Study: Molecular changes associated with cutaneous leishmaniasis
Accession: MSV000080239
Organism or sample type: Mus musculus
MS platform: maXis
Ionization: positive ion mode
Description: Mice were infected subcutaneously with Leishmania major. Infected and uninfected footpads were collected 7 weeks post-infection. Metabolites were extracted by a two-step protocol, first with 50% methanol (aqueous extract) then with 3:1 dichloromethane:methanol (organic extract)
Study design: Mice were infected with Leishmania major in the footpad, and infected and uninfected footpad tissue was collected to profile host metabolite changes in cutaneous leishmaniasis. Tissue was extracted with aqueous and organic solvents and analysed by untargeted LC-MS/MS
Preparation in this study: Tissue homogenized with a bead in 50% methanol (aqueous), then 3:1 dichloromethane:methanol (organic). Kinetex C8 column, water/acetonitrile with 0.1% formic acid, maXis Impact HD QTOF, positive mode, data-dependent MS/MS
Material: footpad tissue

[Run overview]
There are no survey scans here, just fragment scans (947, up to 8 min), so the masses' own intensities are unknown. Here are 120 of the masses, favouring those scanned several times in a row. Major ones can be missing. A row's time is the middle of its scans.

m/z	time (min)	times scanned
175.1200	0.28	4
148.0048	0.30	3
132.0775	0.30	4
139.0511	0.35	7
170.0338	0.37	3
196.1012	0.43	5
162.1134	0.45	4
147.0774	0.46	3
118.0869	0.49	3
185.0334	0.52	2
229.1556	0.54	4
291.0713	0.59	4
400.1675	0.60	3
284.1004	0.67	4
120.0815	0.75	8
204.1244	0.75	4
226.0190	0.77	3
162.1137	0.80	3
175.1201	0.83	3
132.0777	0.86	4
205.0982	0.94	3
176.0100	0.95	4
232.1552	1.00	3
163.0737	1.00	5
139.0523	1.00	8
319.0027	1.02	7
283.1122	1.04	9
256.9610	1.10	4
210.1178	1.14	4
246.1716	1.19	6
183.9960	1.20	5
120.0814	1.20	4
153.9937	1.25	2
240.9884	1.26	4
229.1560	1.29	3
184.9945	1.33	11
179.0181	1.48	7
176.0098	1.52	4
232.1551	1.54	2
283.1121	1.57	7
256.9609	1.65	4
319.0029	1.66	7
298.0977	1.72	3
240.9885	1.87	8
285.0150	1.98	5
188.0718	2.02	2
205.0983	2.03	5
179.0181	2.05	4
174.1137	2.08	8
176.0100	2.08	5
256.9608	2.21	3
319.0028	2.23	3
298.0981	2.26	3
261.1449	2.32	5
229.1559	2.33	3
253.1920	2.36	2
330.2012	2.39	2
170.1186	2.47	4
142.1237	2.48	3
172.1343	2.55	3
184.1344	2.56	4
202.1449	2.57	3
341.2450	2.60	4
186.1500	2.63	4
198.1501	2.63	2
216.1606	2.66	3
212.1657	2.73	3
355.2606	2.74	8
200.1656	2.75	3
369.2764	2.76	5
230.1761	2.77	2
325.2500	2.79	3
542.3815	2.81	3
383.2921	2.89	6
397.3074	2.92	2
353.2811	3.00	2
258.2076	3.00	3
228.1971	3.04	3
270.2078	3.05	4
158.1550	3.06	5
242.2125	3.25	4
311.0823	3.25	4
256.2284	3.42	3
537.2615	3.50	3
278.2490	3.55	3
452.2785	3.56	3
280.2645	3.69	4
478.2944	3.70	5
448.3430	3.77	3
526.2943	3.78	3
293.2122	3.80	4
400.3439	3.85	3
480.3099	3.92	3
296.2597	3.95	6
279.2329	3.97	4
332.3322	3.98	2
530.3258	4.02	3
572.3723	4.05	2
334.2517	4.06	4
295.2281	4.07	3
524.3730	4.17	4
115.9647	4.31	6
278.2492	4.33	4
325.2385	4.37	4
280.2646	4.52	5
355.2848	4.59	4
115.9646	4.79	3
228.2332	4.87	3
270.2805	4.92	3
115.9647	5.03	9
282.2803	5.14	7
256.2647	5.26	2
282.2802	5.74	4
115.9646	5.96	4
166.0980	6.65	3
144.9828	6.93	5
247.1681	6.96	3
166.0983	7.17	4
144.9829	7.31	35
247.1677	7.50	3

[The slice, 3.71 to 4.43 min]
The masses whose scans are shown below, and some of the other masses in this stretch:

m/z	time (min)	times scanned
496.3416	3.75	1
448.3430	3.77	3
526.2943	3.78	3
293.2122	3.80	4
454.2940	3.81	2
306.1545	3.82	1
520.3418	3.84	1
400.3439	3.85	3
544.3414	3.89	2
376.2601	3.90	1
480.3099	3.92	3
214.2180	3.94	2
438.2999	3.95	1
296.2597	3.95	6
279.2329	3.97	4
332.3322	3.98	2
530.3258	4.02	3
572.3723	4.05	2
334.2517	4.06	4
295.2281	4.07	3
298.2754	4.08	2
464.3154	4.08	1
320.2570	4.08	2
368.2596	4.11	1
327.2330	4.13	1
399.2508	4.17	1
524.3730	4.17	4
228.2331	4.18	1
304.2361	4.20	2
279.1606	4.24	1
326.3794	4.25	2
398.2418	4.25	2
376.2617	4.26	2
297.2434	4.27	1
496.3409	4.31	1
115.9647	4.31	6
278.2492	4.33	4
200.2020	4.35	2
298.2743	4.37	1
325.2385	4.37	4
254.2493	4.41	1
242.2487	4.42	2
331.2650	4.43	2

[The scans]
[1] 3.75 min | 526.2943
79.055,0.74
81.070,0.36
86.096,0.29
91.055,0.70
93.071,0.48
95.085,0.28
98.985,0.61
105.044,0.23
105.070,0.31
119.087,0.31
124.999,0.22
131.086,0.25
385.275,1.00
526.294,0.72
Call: Composition C27H45NO7P+; not identified further. Confidence 0.99.
Peak formulas, by exact mass: 79.055 C6H7+; 81.070 C6H9+; 86.096 C5H12N+; 91.055 C7H7+; 93.071 C7H9+; 95.085 C7H11+; 98.985 H4O4P+; 105.070 C8H9+; 119.087 C9H11+; 124.999 C2H6O4P+; 131.086 C10H11+; 385.275 C25H37O3+; 526.294 precursor

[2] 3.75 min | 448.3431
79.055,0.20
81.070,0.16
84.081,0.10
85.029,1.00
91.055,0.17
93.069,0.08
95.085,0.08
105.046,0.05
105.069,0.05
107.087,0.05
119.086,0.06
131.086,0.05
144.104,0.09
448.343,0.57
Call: [M+H]+ of C27H45NO4. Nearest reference: CAR 20:4; the fit is partial.
Peak formulas, by exact mass: 79.055 C6H7+; 81.070 C6H9+; 84.081 C5H10N+; 85.029 C4H5O2+; 91.055 C7H7+; 93.069 C7H9+; 95.085 C7H11+; 105.069 C8H9+; 107.087 C8H11+; 119.086 C9H11+; 131.086 C10H11+; 144.104 C7H14NO2+; 448.343 precursor

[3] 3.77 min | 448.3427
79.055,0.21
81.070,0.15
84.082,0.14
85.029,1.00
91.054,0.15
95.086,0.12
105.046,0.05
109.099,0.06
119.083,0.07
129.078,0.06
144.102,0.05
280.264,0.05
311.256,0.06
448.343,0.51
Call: Composition C27H46NO4+; not identified further. Confidence 1.00.
Peak formulas, by exact mass: 79.055 C6H7+; 81.070 C6H9+; 84.082 C5H10N+; 85.029 C4H5O2+; 91.054 C7H7+; 95.086 C7H11+; 144.102 C7H14NO2+; 280.264 C18H34NO+; 311.256 C19H35O3+; 448.343 precursor

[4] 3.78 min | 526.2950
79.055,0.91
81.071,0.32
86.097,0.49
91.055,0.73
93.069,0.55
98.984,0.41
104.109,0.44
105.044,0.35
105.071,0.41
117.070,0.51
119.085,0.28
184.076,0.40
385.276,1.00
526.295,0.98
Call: Composition C27H45NO7P+; not identified further. Confidence 0.99.
Peak formulas, by exact mass: 79.055 C6H7+; 81.071 C6H9+; 86.097 C5H12N+; 91.055 C7H7+; 93.069 C7H9+; 98.984 H4O4P+; 104.109 C5H14NO+; 105.071 C8H9+; 117.070 C9H9+; 119.085 C9H11+; 184.076 C12H10NO+; 385.276 C25H37O3+; 526.295 precursor

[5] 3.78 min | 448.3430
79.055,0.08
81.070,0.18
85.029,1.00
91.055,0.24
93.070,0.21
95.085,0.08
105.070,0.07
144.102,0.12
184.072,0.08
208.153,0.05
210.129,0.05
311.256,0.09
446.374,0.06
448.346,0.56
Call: Composition C27H46NO4+; not identified further. Confidence 0.99.
Peak formulas, by exact mass: 79.055 C6H7+; 81.070 C6H9+; 85.029 C4H5O2+; 91.055 C7H7+; 93.070 C7H9+; 95.085 C7H11+; 105.070 C8H9+; 144.102 C7H14NO2+; 208.153 C9H22NO4+; 210.129 C15H16N+; 311.256 C19H35O3+; 448.346 precursor

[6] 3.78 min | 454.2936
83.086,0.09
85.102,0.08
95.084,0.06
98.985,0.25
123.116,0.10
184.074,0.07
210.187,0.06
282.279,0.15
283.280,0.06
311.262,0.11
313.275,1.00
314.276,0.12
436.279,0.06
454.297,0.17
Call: Composition C21H45NO7P+; not identified further. Confidence 0.98. Likely class: Glycerophospholipids.
Peak formulas, by exact mass: 83.086 C6H11+; 85.102 C6H13+; 95.084 C7H11+; 98.985 H4O4P+; 123.116 C9H15+; 184.074 C5H15NO4P+; 210.187 C13H24NO+; 282.279 C18H36NO+; 313.275 C19H37O3+; 436.279 C21H43NO6P+ (H2O lost); 454.297 precursor

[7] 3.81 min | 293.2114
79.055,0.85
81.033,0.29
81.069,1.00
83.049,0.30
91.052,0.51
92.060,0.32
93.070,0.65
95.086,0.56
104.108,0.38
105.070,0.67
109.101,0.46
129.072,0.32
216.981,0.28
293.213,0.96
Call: Tentative composition C18H29O3+.

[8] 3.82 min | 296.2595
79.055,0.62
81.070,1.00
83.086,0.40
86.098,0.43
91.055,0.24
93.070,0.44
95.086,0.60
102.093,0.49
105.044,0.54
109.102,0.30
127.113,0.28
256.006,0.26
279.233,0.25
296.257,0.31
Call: Composition C18H34NO2+; not identified further. Confidence 1.00.
Peak formulas, by exact mass: 79.055 C6H7+; 81.070 C6H9+; 83.086 C6H11+; 86.098 C5H12N+; 91.055 C7H7+; 93.070 C7H9+; 95.086 C7H11+; 102.093 C5H12NO+; 109.102 C8H13+; 127.113 C8H15O+; 279.233 C18H31O2+ (NH3 lost); 296.257 precursor

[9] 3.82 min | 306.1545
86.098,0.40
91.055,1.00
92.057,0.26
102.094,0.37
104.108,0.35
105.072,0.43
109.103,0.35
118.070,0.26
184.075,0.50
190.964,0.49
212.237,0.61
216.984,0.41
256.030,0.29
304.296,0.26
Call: Low-mass fragments fit 109.103 C8H13+, 104.108 C5H14NO+, 91.055 C7H7+, 86.098 C5H12N+.

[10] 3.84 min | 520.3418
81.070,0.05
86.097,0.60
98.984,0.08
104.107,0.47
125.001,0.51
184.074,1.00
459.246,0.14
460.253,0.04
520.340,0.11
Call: C26H51NO7P+; most likely C26H50NO7P as [M+H]+. No structure assigned. Confidence 0.98.
Peak formulas, by exact mass: 81.070 C6H9+; 86.097 C5H12N+; 98.984 H4O4P+; 104.107 C5H14NO+; 125.001 C2H6O4P+; 184.074 C5H15NO4P+; 520.340 precursor

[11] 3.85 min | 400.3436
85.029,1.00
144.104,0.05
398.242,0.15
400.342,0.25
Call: CAR 16:0, C23H45NO4, [M+H]+; acylcarnitine by its class-specific fragments. The spectrum gives chain length, not branching or attachment site.
Peak formulas, by exact mass: 85.029 C4H5O2+; 144.104 C7H14NO2+; 400.342 precursor

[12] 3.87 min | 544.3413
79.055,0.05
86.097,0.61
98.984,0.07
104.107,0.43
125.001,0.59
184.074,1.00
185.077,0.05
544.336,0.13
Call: [M+H]+ of LPC 20:4, C28H50NO7P (rule-based lipid annotation). The chain is known only by its carbons and double bonds.
Peak formulas, by exact mass: 79.055 C6H7+; 86.097 C5H12N+; 98.984 H4O4P+; 104.107 C5H14NO+; 125.001 C2H6O4P+; 184.074 C5H15NO4P+; 544.336 precursor

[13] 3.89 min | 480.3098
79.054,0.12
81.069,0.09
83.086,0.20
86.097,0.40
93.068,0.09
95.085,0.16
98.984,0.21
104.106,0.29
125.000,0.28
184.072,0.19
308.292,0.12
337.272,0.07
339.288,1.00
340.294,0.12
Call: Composition C23H47NO7P+; not identified further. Confidence 1.00.
Peak formulas, by exact mass: 79.054 C6H7+; 81.069 C6H9+; 83.086 C6H11+; 86.097 C5H12N+; 95.085 C7H11+; 98.984 H4O4P+; 104.106 C5H14NO+; 125.000 C2H6O4P+; 337.272 C21H37O3+; 339.288 C21H39O3+

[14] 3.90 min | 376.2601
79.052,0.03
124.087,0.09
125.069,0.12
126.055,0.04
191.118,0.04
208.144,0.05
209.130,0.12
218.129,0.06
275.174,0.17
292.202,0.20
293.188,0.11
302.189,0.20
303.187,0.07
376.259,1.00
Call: Composition C21H34N3O3+; not identified further. May be an in-source fragment. Confidence 0.94.
Peak formulas, by exact mass: 124.087 C6H10N3+; 126.055 C6H8NO2+; 191.118 C11H15N2O+; 208.144 C11H18N3O+; 209.130 C11H17N2O2+; 218.129 C12H16N3O+; 275.174 C16H23N2O2+; 292.202 C16H26N3O2+ (C5H8O lost); 302.189 C17H24N3O2+ (C4H10O lost); 376.259 precursor

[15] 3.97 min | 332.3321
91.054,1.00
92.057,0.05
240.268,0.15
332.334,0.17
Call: [M]+ of C23H42N: Benzyl-dimethyl-tetradecylammonium, CCCCCCCCCCCCCC[N+](C)(C)Cc1ccccc1, or an isomer much like it. Confidence 0.93. Likely class: Benzene and substituted derivatives.
Peak formulas, by exact mass: 91.054 C7H7+; 240.268 C16H34N+ (C7H8 lost); 332.334 precursor

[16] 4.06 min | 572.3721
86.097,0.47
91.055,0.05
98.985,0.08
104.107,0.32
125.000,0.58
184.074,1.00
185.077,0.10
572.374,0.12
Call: [M+H]+ of LPC 22:4, C30H54NO7P (rule-based lipid annotation). Double-bond position and branching are not determined.
Peak formulas, by exact mass: 86.097 C5H12N+; 91.055 C7H7+; 98.985 H4O4P+; 104.107 C5H14NO+; 125.000 C2H6O4P+; 184.074 C5H15NO4P+; 572.374 precursor

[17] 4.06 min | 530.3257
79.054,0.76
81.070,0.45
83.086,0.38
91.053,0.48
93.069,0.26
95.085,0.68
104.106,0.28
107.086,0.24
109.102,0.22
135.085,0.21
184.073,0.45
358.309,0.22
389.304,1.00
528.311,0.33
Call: Composition C27H49NO7P+; not identified further. This scan alone may not settle the call. Confidence 0.95.
Peak formulas, by exact mass: 79.054 C6H7+; 81.070 C6H9+; 83.086 C6H11+; 91.053 C7H7+; 93.069 C7H9+; 95.085 C7H11+; 104.106 C5H14NO+; 107.086 C8H11+; 109.102 C8H13+; 184.073 C5H15NO4P+; 389.304 C25H41O3+

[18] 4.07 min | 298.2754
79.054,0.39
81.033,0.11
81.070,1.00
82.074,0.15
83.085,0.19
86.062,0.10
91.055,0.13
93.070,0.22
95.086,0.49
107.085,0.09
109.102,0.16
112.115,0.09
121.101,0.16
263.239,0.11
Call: Composition C18H36NO2+; not identified further. Confidence 1.00.
Peak formulas, by exact mass: 79.054 C6H7+; 81.033 C5H5O+; 81.070 C6H9+; 83.085 C6H11+; 86.062 C4H8NO+; 91.055 C7H7+; 93.070 C7H9+; 95.086 C7H11+; 107.085 C8H11+; 109.102 C8H13+; 121.101 C9H13+; 263.239 C18H31O+ (H2O + NH3 lost)

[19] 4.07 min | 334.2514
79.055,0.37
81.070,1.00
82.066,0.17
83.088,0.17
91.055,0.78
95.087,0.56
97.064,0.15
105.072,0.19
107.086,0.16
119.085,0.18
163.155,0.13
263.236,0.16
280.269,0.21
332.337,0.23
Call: Low-mass fragments fit 163.155 C6H19N4O+, 107.086 C8H11+, 95.087 C7H11+, 91.055 C7H7+, 82.066 C5H8N+, 81.070 C6H9+, 79.055 C6H7+. Candidate ion formulas, none certain: C19H32N3O2+ 0.18.

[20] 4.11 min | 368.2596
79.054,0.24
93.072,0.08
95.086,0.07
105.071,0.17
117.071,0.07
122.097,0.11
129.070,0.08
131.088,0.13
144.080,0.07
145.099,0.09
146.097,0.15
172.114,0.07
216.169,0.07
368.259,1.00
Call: Composition C24H34NO2+; not identified further. Another ion of the same compound would help confirm this. Confidence 0.94.
Peak formulas, by exact mass: 79.054 C6H7+; 95.086 C7H11+; 105.071 C8H9+; 117.071 C9H9+; 122.097 C8H12N+; 129.070 C10H9+; 144.080 C10H10N+; 146.097 C10H12N+; 172.114 C12H14N+; 368.259 precursor

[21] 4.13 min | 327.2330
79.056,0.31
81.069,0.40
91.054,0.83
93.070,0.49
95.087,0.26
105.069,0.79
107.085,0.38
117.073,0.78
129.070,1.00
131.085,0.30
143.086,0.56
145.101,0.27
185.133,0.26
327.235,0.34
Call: Low-mass fragments fit 143.086 C11H11+, 95.087 C7H11+, 93.070 C7H9+, 91.054 C7H7+, 79.056 C6H7+.

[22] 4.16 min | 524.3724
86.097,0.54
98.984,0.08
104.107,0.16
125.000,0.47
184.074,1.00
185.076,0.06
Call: LPC 18:0, C26H54NO7P, [M+H]+; lysophosphatidylcholine by its class-specific fragments. Branching and the place of the chain on the backbone are not determined.
Peak formulas, by exact mass: 86.097 C5H12N+; 98.984 H4O4P+; 104.107 C5H14NO+; 125.000 C2H6O4P+; 184.074 C5H15NO4P+

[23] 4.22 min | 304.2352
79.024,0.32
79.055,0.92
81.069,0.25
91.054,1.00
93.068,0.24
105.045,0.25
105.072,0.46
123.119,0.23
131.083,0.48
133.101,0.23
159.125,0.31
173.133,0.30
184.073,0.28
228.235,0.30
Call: Tentative composition C20H31O2+. The selected precursor is its M+1 isotope peak.

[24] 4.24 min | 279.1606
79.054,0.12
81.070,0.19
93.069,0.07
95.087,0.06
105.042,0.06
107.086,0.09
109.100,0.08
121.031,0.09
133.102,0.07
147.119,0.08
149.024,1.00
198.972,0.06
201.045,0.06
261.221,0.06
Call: C16H23O4+; most likely C16H22O4 as [M+H]+. No structure assigned. Confidence 0.92.
Structure candidates for C16H22O4 [M+H]+, most likely first: Dibutyl phthalate, CCCCOC(=O)c1ccccc1C(=O)OCCCC, p=0.06; Diisobutyl phthalate, CC(C)COC(=O)c1ccccc1C(=O)OCC(C)C, p=0.04; Octyl hydrogen phthalate, CCCCCCCCOC(=O)c1ccccc1C(=O)O, p=0.04; other, p=0.86
Peak formulas, by exact mass: 79.054 C6H7+; 81.070 C6H9+; 93.069 C7H9+; 95.087 C7H11+; 107.086 C8H11+; 133.102 C10H13+; 149.024 C8H5O3+

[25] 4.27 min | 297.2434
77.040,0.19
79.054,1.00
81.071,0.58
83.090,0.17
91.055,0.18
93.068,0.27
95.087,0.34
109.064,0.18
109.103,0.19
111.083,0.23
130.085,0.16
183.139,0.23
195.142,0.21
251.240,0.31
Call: Tentative composition C18H33O3+. Much of the strong signal is not assigned to this ion.

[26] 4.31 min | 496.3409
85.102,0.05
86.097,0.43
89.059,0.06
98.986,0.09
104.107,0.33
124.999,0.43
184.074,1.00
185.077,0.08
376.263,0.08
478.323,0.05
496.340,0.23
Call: LPC 16:0, C24H50NO7P, [M+H]+; lysophosphatidylcholine by its class-specific fragments. The spectrum gives chain length, not branching or attachment site.
Peak formulas, by exact mass: 85.102 C6H13+; 86.097 C5H12N+; 104.107 C5H14NO+; 124.999 C2H6O4P+; 184.074 C5H15NO4P+; 376.263 C19H39NO4P+; 496.340 precursor

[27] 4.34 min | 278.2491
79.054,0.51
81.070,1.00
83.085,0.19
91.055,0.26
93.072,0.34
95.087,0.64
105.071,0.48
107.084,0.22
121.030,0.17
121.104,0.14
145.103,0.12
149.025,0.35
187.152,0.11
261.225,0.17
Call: Tentative composition C18H32NO+. Confidence 0.84.
Peak formulas, by exact mass: 79.054 C6H7+; 81.070 C6H9+; 83.085 C6H11+; 91.055 C7H7+; 95.087 C7H11+; 105.071 C8H9+; 145.103 C11H13+

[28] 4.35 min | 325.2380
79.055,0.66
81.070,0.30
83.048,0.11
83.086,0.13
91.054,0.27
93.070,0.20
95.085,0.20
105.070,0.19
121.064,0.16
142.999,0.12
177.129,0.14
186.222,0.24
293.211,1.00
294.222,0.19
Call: C19H33O4+; most likely C19H32O4 as [M+H]+. No structure assigned. Confidence 0.82.
Peak formulas, by exact mass: 79.055 C6H7+; 81.070 C6H9+; 83.048 C5H7O+; 83.086 C6H11+; 91.054 C7H7+; 93.070 C7H9+; 95.085 C7H11+; 105.070 C8H9+; 121.064 C8H9O+; 177.129 C12H17O+; 293.211 C18H29O3+ (CH4O lost)

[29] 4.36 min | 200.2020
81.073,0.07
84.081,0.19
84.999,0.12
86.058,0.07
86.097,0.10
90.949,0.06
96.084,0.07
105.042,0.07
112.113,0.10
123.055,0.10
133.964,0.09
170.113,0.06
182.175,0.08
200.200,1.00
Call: Tentative composition C12H26NO+.

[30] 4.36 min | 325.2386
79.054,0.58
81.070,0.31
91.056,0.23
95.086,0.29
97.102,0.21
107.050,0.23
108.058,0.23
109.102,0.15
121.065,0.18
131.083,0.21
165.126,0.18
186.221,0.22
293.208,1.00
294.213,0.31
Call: Tentative composition C19H33O4+. This scan alone may not settle the call.

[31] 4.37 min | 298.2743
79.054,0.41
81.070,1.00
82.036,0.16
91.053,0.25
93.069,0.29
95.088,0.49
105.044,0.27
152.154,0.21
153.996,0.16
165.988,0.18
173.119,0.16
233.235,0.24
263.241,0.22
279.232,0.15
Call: Composition C18H36NO2+; not identified further. Much of the strong signal is not assigned to this ion.

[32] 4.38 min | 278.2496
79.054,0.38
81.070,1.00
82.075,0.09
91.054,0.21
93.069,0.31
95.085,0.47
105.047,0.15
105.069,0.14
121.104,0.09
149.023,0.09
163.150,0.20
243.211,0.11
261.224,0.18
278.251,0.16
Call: Composition C18H32NO+; not identified further. Confidence 0.93.
Peak formulas, by exact mass: 79.054 C6H7+; 81.070 C6H9+; 91.054 C7H7+; 93.069 C7H9+; 95.085 C7H11+; 105.069 C8H9+; 243.211 C18H27+ (H2O + NH3 lost); 278.251 precursor

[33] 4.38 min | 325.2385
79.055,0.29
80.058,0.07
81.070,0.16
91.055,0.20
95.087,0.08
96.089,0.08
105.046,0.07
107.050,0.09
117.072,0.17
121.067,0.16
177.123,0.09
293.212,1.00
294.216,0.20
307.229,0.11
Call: Tentative composition C19H33O4+. Confidence 0.80.
Peak formulas, by exact mass: 79.055 C6H7+; 81.070 C6H9+; 91.055 C7H7+; 95.087 C7H11+; 107.050 C7H7O+; 293.212 C18H29O3+ (CH4O lost); 307.229 C19H31O3+ (H2O lost)

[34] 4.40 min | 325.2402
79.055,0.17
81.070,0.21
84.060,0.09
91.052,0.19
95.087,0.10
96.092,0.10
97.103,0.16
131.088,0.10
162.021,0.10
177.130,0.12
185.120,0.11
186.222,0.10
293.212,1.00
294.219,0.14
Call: Tentative composition C19H33O4+. Confidence 0.55.
Peak formulas, by exact mass: 79.055 C6H7+; 81.070 C6H9+; 95.087 C7H11+; 97.103 C7H13+; 293.212 C18H29O3+ (CH4O lost)

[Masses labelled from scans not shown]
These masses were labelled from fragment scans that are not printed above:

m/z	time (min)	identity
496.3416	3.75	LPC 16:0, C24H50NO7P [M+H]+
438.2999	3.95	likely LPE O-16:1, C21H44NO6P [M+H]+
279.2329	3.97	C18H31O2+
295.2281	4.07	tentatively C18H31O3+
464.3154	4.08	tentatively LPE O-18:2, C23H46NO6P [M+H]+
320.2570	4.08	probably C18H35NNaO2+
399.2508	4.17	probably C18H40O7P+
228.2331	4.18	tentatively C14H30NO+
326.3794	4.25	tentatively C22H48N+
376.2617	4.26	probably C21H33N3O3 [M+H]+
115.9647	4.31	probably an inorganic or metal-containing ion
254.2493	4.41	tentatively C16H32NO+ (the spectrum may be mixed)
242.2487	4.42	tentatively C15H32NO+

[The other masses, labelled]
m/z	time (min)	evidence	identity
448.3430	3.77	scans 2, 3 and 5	tentatively CAR 20:4 or an isomer, C27H45NO4 [M+H]+
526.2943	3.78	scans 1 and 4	C27H45NO7P+
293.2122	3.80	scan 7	tentatively C18H29O3+
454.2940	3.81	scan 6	C21H45NO7P+
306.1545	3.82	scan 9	not assigned
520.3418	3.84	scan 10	probably C26H50NO7P [M+H]+
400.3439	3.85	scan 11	CAR 16:0, C23H45NO4 [M+H]+
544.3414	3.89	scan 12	LPC 20:4, C28H50NO7P [M+H]+
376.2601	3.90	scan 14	C21H34N3O3+
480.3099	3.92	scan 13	C23H47NO7P+
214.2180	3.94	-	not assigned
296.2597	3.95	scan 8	C18H34NO2+
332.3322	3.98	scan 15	Benzyl-dimethyl-tetradecylammonium or an isomer, C23H42N [M]+, usually a lab contaminant
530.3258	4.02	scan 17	probably C27H49NO7P+
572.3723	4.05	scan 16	LPC 22:4, C30H54NO7P [M+H]+
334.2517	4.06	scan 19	not assigned
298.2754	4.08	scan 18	C18H36NO2+
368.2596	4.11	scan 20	probably C24H34NO2+
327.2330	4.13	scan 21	not assigned
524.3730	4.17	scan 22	LPC 18:0, C26H54NO7P [M+H]+
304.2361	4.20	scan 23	perhaps an isotope peak of C20H31O2+
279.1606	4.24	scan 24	probably C16H22O4 [M+H]+
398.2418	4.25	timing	probably [M+Na]+ of the molecule that gives 376.2617 (C21H33N3O3)
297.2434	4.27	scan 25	tentatively C18H33O3+ (the spectrum may be mixed)
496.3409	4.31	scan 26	LPC 16:0, C24H50NO7P [M+H]+
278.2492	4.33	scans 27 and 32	tentatively C18H32NO+
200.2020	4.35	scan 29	tentatively C12H26NO+
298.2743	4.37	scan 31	probably C18H36NO2+ (the spectrum may be mixed)
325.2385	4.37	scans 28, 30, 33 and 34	probably C19H32O4 [M+H]+
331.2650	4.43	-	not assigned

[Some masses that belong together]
- At 4.26 min, 2 masses probably come from one molecule, C21H33N3O3: 376.2617 [M+H]+ and 398.2418 [M+Na]+.